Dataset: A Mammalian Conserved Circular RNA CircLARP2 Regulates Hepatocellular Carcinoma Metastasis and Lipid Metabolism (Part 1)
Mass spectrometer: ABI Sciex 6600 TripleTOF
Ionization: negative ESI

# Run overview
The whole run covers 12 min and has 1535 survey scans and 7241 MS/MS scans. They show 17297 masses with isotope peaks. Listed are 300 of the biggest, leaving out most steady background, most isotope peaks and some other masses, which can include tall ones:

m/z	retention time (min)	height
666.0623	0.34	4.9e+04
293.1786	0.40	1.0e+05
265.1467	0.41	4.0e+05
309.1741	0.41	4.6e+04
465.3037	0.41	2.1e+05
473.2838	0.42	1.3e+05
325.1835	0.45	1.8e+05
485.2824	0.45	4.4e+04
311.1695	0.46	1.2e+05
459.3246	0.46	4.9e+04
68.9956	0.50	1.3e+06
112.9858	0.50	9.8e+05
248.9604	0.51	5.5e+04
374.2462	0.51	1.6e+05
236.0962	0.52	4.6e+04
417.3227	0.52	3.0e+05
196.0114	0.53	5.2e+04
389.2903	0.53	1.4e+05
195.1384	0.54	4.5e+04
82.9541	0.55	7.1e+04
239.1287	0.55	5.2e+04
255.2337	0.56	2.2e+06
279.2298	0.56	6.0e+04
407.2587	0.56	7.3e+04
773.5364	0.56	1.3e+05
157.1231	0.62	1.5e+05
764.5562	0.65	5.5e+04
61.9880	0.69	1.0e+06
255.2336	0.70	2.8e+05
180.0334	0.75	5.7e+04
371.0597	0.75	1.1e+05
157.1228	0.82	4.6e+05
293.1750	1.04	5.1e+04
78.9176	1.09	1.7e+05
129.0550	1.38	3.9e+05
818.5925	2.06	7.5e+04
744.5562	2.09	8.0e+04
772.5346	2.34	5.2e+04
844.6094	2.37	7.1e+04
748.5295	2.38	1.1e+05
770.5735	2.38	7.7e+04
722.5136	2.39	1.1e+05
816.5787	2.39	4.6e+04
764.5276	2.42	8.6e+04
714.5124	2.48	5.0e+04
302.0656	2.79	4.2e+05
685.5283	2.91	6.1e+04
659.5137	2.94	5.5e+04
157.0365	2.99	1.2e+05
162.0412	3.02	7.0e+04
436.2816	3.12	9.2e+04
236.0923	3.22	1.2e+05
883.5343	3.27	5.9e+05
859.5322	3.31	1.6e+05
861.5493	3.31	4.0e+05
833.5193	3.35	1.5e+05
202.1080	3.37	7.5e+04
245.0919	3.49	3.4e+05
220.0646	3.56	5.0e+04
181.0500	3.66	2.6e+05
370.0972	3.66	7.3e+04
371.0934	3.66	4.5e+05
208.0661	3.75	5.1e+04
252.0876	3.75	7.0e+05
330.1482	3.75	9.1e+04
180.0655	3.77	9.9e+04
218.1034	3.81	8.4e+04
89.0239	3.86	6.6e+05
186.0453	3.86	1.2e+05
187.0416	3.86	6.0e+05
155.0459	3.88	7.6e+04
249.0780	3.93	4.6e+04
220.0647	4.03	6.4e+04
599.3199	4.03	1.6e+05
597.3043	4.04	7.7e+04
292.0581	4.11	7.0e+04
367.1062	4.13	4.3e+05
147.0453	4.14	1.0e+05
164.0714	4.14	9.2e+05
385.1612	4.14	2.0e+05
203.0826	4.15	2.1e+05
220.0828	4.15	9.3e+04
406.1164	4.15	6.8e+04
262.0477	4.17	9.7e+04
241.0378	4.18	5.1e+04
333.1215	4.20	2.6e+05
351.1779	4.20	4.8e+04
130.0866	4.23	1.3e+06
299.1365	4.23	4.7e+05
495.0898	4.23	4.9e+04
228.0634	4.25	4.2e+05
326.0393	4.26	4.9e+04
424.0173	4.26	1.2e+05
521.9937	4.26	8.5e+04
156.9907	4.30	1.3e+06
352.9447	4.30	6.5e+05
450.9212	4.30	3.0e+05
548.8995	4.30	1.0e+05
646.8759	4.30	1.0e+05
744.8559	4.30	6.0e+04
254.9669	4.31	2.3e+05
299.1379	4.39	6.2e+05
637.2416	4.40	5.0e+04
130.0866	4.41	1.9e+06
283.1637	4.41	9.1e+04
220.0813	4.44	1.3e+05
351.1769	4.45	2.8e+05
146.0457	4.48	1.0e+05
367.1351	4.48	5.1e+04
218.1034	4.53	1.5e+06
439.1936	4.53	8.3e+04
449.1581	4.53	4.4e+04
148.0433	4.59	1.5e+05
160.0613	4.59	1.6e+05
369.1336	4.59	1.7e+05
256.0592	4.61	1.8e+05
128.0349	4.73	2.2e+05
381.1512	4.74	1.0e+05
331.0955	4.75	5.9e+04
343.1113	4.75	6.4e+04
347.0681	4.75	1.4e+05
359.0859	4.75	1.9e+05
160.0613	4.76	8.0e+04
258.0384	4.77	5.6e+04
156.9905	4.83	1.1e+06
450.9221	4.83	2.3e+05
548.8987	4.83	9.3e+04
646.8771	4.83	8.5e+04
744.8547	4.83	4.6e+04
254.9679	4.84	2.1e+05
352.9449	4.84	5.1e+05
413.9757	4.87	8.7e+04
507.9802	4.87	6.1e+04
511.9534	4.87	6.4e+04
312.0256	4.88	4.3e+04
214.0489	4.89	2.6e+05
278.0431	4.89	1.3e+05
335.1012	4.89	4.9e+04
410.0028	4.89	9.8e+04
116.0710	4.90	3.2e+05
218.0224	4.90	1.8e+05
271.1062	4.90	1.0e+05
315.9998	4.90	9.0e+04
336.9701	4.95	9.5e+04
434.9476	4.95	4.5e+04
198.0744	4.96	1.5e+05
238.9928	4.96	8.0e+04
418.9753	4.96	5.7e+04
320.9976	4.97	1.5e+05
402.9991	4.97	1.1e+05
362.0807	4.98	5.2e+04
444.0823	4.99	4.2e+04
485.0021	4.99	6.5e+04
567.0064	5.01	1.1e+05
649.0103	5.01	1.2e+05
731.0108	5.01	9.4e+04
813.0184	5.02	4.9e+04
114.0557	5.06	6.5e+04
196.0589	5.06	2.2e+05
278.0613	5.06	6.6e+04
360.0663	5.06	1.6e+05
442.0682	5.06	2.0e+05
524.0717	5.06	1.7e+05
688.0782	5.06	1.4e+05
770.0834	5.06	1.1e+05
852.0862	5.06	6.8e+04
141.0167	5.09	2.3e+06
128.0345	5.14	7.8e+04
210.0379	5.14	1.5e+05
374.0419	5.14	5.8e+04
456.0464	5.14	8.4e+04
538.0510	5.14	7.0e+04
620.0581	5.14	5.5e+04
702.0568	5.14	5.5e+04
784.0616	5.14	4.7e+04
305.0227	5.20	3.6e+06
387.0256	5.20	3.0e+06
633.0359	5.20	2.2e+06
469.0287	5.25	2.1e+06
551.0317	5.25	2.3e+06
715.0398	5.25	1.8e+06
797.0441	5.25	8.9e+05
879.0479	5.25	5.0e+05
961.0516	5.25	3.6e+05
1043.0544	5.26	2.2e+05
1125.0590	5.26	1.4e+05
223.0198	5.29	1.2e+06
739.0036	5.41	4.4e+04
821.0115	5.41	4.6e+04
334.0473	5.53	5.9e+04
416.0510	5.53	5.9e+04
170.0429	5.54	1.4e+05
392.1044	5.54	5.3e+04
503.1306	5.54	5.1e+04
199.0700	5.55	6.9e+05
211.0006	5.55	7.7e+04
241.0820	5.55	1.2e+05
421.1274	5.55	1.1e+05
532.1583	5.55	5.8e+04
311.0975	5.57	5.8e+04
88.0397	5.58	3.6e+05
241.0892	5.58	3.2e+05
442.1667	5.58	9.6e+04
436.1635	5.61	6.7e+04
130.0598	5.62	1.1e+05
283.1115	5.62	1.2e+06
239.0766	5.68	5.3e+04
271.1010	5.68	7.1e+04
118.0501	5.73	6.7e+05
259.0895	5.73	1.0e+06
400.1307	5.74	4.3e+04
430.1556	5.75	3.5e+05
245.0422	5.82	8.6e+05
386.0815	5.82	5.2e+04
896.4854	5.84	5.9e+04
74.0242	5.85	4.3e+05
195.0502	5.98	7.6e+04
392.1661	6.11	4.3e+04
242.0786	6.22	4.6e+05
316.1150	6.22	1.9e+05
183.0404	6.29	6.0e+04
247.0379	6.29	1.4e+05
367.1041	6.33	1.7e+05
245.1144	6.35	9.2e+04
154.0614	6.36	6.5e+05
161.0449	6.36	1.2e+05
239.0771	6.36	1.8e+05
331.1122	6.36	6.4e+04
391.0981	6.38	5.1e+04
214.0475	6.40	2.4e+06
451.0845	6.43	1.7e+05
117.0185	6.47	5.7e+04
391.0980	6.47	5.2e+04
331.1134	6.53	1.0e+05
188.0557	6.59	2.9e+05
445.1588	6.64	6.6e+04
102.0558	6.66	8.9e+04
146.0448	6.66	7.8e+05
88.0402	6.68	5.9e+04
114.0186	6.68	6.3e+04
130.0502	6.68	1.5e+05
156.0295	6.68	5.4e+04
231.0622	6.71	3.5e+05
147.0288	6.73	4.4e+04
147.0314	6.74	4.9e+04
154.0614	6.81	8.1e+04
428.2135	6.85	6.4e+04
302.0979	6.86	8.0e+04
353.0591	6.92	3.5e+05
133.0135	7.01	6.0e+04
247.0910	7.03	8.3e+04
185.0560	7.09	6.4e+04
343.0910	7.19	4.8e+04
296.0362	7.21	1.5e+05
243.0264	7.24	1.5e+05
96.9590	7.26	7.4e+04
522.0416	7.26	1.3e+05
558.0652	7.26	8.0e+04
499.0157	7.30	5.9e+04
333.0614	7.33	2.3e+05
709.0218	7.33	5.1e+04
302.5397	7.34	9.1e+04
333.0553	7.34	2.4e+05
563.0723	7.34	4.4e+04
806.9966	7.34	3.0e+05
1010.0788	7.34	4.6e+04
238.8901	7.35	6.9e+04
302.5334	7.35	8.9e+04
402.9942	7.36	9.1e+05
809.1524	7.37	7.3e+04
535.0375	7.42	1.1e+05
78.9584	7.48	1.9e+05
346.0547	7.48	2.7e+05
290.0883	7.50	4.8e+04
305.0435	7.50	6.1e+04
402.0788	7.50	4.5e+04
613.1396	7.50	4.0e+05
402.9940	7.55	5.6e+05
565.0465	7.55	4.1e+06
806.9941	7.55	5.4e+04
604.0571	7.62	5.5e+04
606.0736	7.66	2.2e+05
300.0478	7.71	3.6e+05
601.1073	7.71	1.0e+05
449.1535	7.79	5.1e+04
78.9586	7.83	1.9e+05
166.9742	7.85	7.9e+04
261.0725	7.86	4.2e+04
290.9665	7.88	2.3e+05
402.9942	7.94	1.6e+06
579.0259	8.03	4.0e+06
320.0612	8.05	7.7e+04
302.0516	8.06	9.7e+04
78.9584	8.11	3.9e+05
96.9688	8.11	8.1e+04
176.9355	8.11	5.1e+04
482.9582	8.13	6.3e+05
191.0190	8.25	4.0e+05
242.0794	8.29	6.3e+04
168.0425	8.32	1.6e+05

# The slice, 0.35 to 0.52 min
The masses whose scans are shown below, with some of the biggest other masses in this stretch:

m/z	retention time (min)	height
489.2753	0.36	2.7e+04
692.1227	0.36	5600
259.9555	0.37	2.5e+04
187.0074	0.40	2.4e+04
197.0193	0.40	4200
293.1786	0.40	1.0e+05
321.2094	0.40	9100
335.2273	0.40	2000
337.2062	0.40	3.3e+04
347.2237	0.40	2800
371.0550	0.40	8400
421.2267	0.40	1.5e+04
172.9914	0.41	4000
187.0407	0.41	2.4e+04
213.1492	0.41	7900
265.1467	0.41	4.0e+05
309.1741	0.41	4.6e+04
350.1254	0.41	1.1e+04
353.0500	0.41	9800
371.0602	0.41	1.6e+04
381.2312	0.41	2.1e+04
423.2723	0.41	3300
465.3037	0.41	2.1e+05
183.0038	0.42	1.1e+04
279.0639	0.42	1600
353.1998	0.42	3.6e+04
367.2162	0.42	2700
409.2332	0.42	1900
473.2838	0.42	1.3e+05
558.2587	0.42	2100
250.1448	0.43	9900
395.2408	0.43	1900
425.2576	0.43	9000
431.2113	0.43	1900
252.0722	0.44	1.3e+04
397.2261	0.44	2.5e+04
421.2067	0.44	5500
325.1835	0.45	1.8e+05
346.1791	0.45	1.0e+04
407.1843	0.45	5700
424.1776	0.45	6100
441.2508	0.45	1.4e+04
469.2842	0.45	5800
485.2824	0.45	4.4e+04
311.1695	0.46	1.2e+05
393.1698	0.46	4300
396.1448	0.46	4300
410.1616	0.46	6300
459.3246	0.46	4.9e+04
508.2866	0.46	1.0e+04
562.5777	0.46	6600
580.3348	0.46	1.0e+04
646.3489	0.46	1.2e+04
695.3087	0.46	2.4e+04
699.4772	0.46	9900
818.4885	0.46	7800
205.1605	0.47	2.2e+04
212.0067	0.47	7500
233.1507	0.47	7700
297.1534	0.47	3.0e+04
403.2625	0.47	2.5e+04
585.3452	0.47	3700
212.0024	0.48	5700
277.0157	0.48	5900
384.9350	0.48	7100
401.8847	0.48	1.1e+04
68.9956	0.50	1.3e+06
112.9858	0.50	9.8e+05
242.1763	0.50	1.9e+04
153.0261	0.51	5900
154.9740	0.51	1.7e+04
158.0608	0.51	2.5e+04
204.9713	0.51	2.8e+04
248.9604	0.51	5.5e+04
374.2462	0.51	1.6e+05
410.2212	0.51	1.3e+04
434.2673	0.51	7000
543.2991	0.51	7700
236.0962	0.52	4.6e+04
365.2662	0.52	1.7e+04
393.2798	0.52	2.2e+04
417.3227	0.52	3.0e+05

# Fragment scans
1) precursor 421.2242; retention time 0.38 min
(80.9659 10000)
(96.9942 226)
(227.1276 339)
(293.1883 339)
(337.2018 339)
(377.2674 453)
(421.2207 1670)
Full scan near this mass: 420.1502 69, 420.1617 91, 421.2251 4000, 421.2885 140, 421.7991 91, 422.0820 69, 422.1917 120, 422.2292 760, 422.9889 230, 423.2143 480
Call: Tentatively Docusate, CCCCC(CC)COC(=O)CC(C(=O)OCC(CC)CCCC)S(=O)(=O)O (C20H38O7S, [M-H]-). Class: Fatty Acyls.
Assigned peaks: 80.9659 HO3S-
Possible structures for C20H38O7S [M-H]- (probability): Docusate, CCCCC(CC)COC(=O)CC(C(=O)OCC(CC)CCCC)S(=O)(=O)O (0.51); CC(COC(=O)CC(C(=O)OCC(C)CC(C)(C)C)S(=O)(=O)O)CC(C)(C)C (0.09); 1,4-dioctoxy-1,4-dioxobutane-2-sulfonic acid, CCCCCCCCOC(=O)CC(C(=O)OCCCCCCCC)S(=O)(=O)O (0.08); 1,4-di(octan-4-yloxy)-1,4-dioxobutane-2-sulfonic acid, CCCCC(CCC)OC(=O)CC(C(=O)OC(CCC)CCCC)S(=O)(=O)O (0.05); 1,4-di(octan-2-yloxy)-1,4-dioxobutane-2-sulfonic acid, CCCCCCC(C)OC(=O)CC(C(=O)OC(C)CCCCCC)S(=O)(=O)O (0.04); none of these (0.23)

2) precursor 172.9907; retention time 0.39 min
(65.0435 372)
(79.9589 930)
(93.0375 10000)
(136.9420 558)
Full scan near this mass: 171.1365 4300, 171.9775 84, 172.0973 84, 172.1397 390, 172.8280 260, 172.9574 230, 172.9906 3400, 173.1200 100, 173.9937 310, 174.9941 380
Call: The ion is C6H5O4S-. A better scan would help confirm this. Much of the strong signal is not assigned to this ion.

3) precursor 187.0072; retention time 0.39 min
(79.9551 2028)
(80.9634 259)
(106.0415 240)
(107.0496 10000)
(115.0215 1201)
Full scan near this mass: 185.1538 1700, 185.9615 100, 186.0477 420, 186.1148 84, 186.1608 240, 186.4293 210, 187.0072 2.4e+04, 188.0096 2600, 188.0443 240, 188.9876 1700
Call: The ion is C7H7O4S-. Class: Organic sulfuric acids and derivatives.
Assigned peaks: 107.0496 C7H7O-; 115.0215 C5H7OS-

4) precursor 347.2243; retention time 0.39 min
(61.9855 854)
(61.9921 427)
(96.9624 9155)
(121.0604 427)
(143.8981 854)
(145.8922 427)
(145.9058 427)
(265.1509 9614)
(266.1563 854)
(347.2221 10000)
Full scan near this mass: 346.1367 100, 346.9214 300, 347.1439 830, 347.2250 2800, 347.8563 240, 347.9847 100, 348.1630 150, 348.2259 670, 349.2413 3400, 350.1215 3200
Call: Tentative composition C21H31O4-. Another ion of the same compound would help confirm this. Much of the strong signal is not assigned to this ion.

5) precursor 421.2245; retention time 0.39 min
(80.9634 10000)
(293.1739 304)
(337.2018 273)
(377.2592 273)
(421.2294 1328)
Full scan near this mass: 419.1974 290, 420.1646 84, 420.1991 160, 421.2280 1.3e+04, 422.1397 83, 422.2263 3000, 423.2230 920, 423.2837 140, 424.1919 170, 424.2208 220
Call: Tentative composition C20H37O7S-. A better scan would help confirm this. Much of the strong signal is not assigned to this ion.

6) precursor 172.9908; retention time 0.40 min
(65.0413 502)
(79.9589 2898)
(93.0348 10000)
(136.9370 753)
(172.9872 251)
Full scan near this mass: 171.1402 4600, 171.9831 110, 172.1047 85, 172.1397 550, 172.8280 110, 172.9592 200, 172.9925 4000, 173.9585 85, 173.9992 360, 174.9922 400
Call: Likely Phenylsulfate, O=S(=O)(O)Oc1ccccc1 (C6H6O4S, [M-H]-). A better scan would help confirm this.
Assigned peaks: 93.0348 C6H5O-
Possible structures for C6H6O4S [M-H]- (probability): Phenylsulfate, O=S(=O)(O)Oc1ccccc1 (0.84); none of these (0.16)

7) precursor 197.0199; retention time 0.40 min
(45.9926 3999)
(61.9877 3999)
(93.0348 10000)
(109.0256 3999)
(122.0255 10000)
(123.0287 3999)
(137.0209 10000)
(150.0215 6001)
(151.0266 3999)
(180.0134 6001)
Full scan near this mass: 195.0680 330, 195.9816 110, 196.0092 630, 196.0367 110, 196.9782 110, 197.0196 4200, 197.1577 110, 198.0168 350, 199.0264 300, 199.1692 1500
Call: The ion is C7H5N2O5-. A better scan would help confirm this.

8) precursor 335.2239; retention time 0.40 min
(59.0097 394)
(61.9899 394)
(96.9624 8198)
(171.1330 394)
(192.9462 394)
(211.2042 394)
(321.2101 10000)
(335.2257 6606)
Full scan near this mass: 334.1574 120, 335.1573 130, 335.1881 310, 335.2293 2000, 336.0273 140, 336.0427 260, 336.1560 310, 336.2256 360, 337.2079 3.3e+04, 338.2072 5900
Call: Tentative composition C17H35O4S-. Another ion of the same compound would help confirm this.
Assigned peaks: 321.2101 C16H33O4S-; 335.2257 precursor

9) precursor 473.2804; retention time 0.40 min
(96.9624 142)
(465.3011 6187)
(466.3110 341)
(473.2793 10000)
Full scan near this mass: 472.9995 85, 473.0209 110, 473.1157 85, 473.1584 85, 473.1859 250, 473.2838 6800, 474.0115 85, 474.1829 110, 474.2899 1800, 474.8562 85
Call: Tentative composition C28H42O4P-. A better scan would help confirm this.

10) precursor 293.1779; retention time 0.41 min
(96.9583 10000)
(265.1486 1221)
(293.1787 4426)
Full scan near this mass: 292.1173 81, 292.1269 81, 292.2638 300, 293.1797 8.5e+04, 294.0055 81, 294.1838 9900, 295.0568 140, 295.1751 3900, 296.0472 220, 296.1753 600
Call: The ion is C17H25O4-. A better scan would help confirm this. Much of the strong signal is not assigned to this ion.

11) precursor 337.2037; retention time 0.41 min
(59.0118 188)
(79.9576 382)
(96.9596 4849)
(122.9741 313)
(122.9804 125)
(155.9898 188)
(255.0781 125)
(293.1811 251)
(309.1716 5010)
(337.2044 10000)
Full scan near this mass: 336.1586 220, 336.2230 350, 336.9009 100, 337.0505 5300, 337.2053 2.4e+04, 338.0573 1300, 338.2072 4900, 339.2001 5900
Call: Likely 2-tetradecoxyethyl hydrogen sulfate, CCCCCCCCCCCCCCOCCOS(=O)(=O)O or a close isomer (C16H34O5S, [M-H]-). Class: Organic sulfuric acids and derivatives. A better scan would help confirm this.
Assigned peaks: 96.9596 HO4S-; 293.1811 C14H29O4S-; 309.1716 C14H29O5S-; 337.2044 precursor

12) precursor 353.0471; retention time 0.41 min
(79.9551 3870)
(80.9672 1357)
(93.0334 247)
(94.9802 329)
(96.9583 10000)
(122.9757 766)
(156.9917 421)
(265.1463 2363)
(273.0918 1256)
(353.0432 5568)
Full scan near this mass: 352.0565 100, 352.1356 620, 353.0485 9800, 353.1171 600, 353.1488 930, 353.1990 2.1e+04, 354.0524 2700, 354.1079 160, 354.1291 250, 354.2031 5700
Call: Reads as inorganic or metal-containing ion. The spectrum may be mixed.

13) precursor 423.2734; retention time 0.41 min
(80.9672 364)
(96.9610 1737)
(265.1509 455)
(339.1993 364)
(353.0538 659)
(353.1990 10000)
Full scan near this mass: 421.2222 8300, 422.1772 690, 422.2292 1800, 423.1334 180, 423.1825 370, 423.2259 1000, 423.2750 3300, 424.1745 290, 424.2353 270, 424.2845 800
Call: Tentative composition C22H38F3O4-. Another ion of the same compound would help confirm this. Much of the strong signal is not assigned to this ion.

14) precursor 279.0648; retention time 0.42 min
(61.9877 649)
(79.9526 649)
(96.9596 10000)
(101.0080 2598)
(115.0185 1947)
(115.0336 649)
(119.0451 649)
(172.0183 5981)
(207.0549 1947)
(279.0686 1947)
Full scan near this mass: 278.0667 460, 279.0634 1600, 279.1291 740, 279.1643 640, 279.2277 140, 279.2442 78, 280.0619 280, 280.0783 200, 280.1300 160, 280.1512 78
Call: Formula candidates: C9H15N2O6S-, score 0.14. The spectrum may be mixed.

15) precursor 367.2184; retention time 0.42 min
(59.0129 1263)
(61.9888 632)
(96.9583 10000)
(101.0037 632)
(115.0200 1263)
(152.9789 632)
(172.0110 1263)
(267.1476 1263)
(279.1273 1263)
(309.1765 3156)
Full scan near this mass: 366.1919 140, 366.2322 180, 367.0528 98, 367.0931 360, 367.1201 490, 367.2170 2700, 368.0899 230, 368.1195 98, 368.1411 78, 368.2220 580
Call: Tentative composition C17H35O6S-. Another ion of the same compound would help confirm this.

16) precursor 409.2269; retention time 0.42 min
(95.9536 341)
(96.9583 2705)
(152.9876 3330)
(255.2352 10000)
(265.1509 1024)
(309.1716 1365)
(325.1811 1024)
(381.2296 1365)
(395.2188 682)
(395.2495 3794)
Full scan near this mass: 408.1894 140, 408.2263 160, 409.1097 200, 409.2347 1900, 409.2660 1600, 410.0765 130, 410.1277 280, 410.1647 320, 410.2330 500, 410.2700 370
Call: The ion is C19H37O7S-.

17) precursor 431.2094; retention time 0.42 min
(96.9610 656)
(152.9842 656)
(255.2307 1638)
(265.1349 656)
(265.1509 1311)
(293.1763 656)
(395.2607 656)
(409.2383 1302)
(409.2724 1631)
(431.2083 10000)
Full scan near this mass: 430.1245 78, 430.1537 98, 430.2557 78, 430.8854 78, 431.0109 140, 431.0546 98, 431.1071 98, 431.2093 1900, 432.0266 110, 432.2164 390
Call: The ion is C19H36NaO7S-. Another ion of the same compound would help confirm this.

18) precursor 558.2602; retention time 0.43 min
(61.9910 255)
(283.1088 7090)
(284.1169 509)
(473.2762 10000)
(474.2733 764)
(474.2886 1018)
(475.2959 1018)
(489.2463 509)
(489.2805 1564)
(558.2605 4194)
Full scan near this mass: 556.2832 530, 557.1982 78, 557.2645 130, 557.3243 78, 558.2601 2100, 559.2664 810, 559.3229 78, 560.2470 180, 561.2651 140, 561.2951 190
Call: Formula candidates: C30H38F2N3O3S-, score 0.41.

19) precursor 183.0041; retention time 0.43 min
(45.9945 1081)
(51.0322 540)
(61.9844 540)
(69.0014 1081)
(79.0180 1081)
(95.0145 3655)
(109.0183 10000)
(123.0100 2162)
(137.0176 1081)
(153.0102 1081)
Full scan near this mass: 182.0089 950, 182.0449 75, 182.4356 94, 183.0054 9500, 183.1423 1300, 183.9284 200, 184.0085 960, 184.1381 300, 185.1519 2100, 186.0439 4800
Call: Tentatively 2,4-Dinitrophenol, O=[N+]([O-])c1ccc(O)c([N+](=O)[O-])c1 (C6H4N2O5, [M-H]-).

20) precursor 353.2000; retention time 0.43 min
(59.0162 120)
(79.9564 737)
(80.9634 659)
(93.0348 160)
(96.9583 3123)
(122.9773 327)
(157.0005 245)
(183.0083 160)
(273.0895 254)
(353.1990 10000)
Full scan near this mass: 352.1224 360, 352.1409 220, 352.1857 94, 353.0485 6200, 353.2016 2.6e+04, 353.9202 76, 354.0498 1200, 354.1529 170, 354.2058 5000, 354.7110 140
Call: Tentative composition C19H29O6-. Another ion of the same compound would help confirm this.

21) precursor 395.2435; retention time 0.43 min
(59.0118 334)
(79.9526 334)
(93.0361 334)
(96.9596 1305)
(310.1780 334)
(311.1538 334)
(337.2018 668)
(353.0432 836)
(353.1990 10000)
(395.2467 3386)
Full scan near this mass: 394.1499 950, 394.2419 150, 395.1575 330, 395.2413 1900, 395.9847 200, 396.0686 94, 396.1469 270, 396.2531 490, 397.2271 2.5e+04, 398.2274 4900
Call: Formula candidates: C22H35O6-, score 0.21.

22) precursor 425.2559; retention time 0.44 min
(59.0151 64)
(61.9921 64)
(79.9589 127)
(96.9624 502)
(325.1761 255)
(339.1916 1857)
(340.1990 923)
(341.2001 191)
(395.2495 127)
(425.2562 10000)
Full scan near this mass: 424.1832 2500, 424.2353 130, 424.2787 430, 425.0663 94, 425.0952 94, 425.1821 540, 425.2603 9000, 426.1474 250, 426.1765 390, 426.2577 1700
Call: Tentative composition C20H41O7S-. A better scan would help confirm this.

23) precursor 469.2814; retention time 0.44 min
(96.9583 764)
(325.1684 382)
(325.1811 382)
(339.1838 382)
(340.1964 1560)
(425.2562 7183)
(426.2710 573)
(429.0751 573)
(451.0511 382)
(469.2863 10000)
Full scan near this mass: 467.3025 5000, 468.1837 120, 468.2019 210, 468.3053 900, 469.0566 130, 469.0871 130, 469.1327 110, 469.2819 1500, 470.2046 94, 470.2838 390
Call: Formula candidates: C26H37N4O4-, score 0.12.

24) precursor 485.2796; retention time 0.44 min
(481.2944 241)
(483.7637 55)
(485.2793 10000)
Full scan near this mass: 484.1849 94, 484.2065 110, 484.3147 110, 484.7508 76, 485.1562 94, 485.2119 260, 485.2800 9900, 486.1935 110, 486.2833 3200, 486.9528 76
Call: Tentative composition C22H45O9S-. Another ion of the same compound would help confirm this.

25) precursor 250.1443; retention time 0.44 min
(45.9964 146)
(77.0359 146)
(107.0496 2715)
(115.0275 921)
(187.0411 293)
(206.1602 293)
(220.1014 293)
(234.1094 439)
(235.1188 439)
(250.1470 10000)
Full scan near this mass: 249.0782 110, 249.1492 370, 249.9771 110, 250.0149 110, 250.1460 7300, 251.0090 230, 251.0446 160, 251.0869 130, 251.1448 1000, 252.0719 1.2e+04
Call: Formula candidates: C14H20NO3-, score 0.56. The first would be C14H21NO3 as [M-H]-.

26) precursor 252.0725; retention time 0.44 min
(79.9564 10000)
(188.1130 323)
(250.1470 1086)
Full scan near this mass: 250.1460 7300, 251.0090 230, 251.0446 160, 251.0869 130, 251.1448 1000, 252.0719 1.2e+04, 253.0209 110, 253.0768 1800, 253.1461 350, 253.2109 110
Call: Likely formula C9H19NO3S2 ([M-H]-, ion C9H18NO3S2-).

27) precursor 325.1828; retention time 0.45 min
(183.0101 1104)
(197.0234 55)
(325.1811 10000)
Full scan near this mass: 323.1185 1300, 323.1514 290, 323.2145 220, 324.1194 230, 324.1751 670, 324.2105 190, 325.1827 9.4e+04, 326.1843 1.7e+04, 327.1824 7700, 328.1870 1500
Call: The ion is C18H29O3S-. A better scan would help confirm this.

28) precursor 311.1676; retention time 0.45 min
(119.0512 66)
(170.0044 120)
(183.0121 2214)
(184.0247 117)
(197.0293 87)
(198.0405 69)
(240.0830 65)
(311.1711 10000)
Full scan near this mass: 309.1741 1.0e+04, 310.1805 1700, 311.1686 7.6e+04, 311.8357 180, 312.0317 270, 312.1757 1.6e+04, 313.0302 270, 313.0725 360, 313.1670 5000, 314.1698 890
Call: Formula candidates: C17H27O3S-, score 0.23. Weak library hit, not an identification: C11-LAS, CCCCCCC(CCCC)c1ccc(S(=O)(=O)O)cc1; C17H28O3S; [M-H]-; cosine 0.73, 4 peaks.

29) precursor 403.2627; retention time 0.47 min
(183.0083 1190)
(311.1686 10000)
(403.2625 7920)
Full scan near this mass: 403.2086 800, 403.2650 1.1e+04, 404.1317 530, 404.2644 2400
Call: Tentative composition C20H39N2O4S-. Another ion of the same compound would help confirm this.
Assigned peaks: 311.1686 C17H27O3S-; 403.2625 precursor

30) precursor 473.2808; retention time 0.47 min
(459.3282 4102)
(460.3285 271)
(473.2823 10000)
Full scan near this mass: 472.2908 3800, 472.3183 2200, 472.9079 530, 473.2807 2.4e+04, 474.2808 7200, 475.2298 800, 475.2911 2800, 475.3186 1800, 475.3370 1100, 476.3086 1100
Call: Tentative composition C28H42O4P-. A better scan would help confirm this.

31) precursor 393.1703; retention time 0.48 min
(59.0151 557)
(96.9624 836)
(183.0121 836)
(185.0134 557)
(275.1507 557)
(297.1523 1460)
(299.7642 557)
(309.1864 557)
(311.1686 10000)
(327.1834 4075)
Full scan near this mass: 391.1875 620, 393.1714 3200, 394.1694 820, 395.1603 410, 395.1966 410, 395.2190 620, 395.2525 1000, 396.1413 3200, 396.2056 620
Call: Comes out with scan 27, and the two masses fit one molecule, C18H30O3S, as [M-H]- there and [M-H+HCOONa]- here. [M-H+HCOONa]- of C18H30O3S; a weak lead is Dodecylbenzenesulfonic acid, CCCCCCCCCCCCc1ccc(S(=O)(=O)O)cc1 or something close to it. Another ion of the same compound would help confirm this.
Assigned peaks: 183.0121 C8H7O3S-; 311.1686 C17H27O3S-

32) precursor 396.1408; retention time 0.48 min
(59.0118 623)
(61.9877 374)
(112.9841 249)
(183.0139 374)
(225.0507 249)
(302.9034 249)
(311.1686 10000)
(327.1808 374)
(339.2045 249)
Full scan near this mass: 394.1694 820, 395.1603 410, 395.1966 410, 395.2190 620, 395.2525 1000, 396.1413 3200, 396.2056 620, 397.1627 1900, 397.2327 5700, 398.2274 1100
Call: Formula candidates: C18H26N3O3S2-, score 0.11.

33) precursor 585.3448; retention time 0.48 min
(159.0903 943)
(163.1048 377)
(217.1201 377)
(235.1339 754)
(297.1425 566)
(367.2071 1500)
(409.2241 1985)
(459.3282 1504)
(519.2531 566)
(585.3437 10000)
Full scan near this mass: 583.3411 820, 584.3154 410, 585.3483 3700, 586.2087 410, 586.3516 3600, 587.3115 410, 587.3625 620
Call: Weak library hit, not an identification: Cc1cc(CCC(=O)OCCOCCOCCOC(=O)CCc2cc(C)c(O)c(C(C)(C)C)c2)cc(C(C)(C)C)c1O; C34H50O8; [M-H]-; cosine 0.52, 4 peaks.

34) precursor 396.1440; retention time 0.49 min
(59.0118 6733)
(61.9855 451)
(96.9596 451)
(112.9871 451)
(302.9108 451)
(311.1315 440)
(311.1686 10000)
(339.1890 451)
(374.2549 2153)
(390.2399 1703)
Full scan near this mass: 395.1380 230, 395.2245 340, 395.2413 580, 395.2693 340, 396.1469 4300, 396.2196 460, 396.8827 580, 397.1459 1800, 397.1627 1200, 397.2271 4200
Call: Unassigned.

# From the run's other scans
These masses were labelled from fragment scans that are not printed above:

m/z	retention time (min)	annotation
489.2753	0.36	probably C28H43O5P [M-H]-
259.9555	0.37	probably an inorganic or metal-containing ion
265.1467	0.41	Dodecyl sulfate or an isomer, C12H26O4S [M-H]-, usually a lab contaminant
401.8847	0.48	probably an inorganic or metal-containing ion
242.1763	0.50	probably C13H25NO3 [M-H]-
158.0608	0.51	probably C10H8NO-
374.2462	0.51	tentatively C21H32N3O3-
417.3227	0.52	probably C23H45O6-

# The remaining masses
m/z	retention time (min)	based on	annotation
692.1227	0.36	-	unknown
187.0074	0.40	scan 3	C7H7O4S-
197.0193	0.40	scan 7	probably C7H5N2O5-
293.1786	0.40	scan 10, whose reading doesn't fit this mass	unknown
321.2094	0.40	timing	probably [M-H]- of the molecule that gives 367.2162 (tentatively C16H34O4S)
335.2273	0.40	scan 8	tentatively C17H35O4S-
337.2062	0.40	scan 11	likely 2-tetradecoxyethyl hydrogen sulfate or an isomer, C16H34O5S [M-H]-, usually a lab contaminant
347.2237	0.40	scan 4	tentatively C21H31O4- (the spectrum may be mixed)
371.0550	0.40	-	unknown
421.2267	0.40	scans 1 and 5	tentatively Docusate, C20H38O7S [M-H]-, usually a lab contaminant
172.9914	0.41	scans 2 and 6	likely Phenylsulfate, C6H6O4S [M-H]-
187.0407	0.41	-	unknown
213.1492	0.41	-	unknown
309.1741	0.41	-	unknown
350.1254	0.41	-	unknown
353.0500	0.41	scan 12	probably an inorganic or metal-containing ion
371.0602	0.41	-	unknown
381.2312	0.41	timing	probably [M+CH3COO]- of the molecule that gives 367.2162 (tentatively C16H34O4S)
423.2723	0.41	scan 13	tentatively C22H38F3O4- (the spectrum may be mixed)
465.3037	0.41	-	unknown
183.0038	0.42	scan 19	tentatively 2,4-Dinitrophenol, C6H4N2O5 [M-H]-
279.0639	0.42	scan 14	unknown
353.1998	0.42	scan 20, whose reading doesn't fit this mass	unknown
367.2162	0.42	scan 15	tentatively C17H35O6S-, which with 321.2094 and 381.2312 fits [M+HCOO]- of C16H34O4S
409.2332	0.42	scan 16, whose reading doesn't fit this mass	unknown
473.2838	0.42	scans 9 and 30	tentatively C28H42O4P-
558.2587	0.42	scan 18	unknown
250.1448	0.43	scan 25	unknown
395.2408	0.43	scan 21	unknown
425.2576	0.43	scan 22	tentatively C20H41O7S-
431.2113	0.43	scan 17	probably C19H36NaO7S-
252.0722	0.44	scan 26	probably C9H19NO3S2 [M-H]-
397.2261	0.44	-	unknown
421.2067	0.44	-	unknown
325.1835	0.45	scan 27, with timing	probably [M-H]- of the molecule that gives 393.1698 (tentatively Dodecylbenzenesulfonic acid or an isomer), usually a lab contaminant
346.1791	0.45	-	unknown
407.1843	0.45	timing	probably [M-H+CH3COONa]- of the molecule that gives 393.1698 (tentatively Dodecylbenzenesulfonic acid or an isomer), usually a lab contaminant
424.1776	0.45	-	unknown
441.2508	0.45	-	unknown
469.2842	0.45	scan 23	unknown
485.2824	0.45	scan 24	tentatively C22H45O9S-
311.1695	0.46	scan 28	unknown
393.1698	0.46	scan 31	tentatively Dodecylbenzenesulfonic acid or an isomer, C18H30O3S [M-H+HCOONa]-, usually a lab contaminant
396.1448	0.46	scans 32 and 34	unknown
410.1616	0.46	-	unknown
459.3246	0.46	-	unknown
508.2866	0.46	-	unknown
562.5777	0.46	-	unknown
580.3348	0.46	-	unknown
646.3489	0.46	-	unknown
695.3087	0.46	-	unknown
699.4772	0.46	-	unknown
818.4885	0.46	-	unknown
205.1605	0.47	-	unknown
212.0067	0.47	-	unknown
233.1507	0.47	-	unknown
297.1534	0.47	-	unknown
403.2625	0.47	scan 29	tentatively C20H39N2O4S-
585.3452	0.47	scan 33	unknown
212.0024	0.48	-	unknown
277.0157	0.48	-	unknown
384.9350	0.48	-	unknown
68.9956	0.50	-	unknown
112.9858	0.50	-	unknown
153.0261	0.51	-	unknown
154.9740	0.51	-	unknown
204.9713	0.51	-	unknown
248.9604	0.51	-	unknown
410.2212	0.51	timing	probably [M+Cl]- of the molecule that gives 374.2462 (tentatively C21H33N3O3)
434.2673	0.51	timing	probably [M+CH3COO]- of the molecule that gives 374.2462 (tentatively C21H33N3O3)
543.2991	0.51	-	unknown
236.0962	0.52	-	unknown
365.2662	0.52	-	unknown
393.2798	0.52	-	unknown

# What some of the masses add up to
- At 0.42 min, 3 masses probably come from one molecule, C16H34O4S: 367.2162 [M+HCOO]-, 321.2094 [M-H]- and 381.2312 [M+CH3COO]-.
- At 0.46 min, 3 masses probably come from one molecule, tentatively Dodecylbenzenesulfonic acid or an isomer (C18H30O3S), usually a lab contaminant: 393.1698 [M-H+HCOONa]-, 325.1835 [M-H]- and 407.1843 [M-H+CH3COONa]-.
- At 0.51 min, 3 masses probably come from one molecule, C21H33N3O3: 374.2462 [M-H]-, 434.2673 [M+CH3COO]- and 410.2212 [M+Cl]-.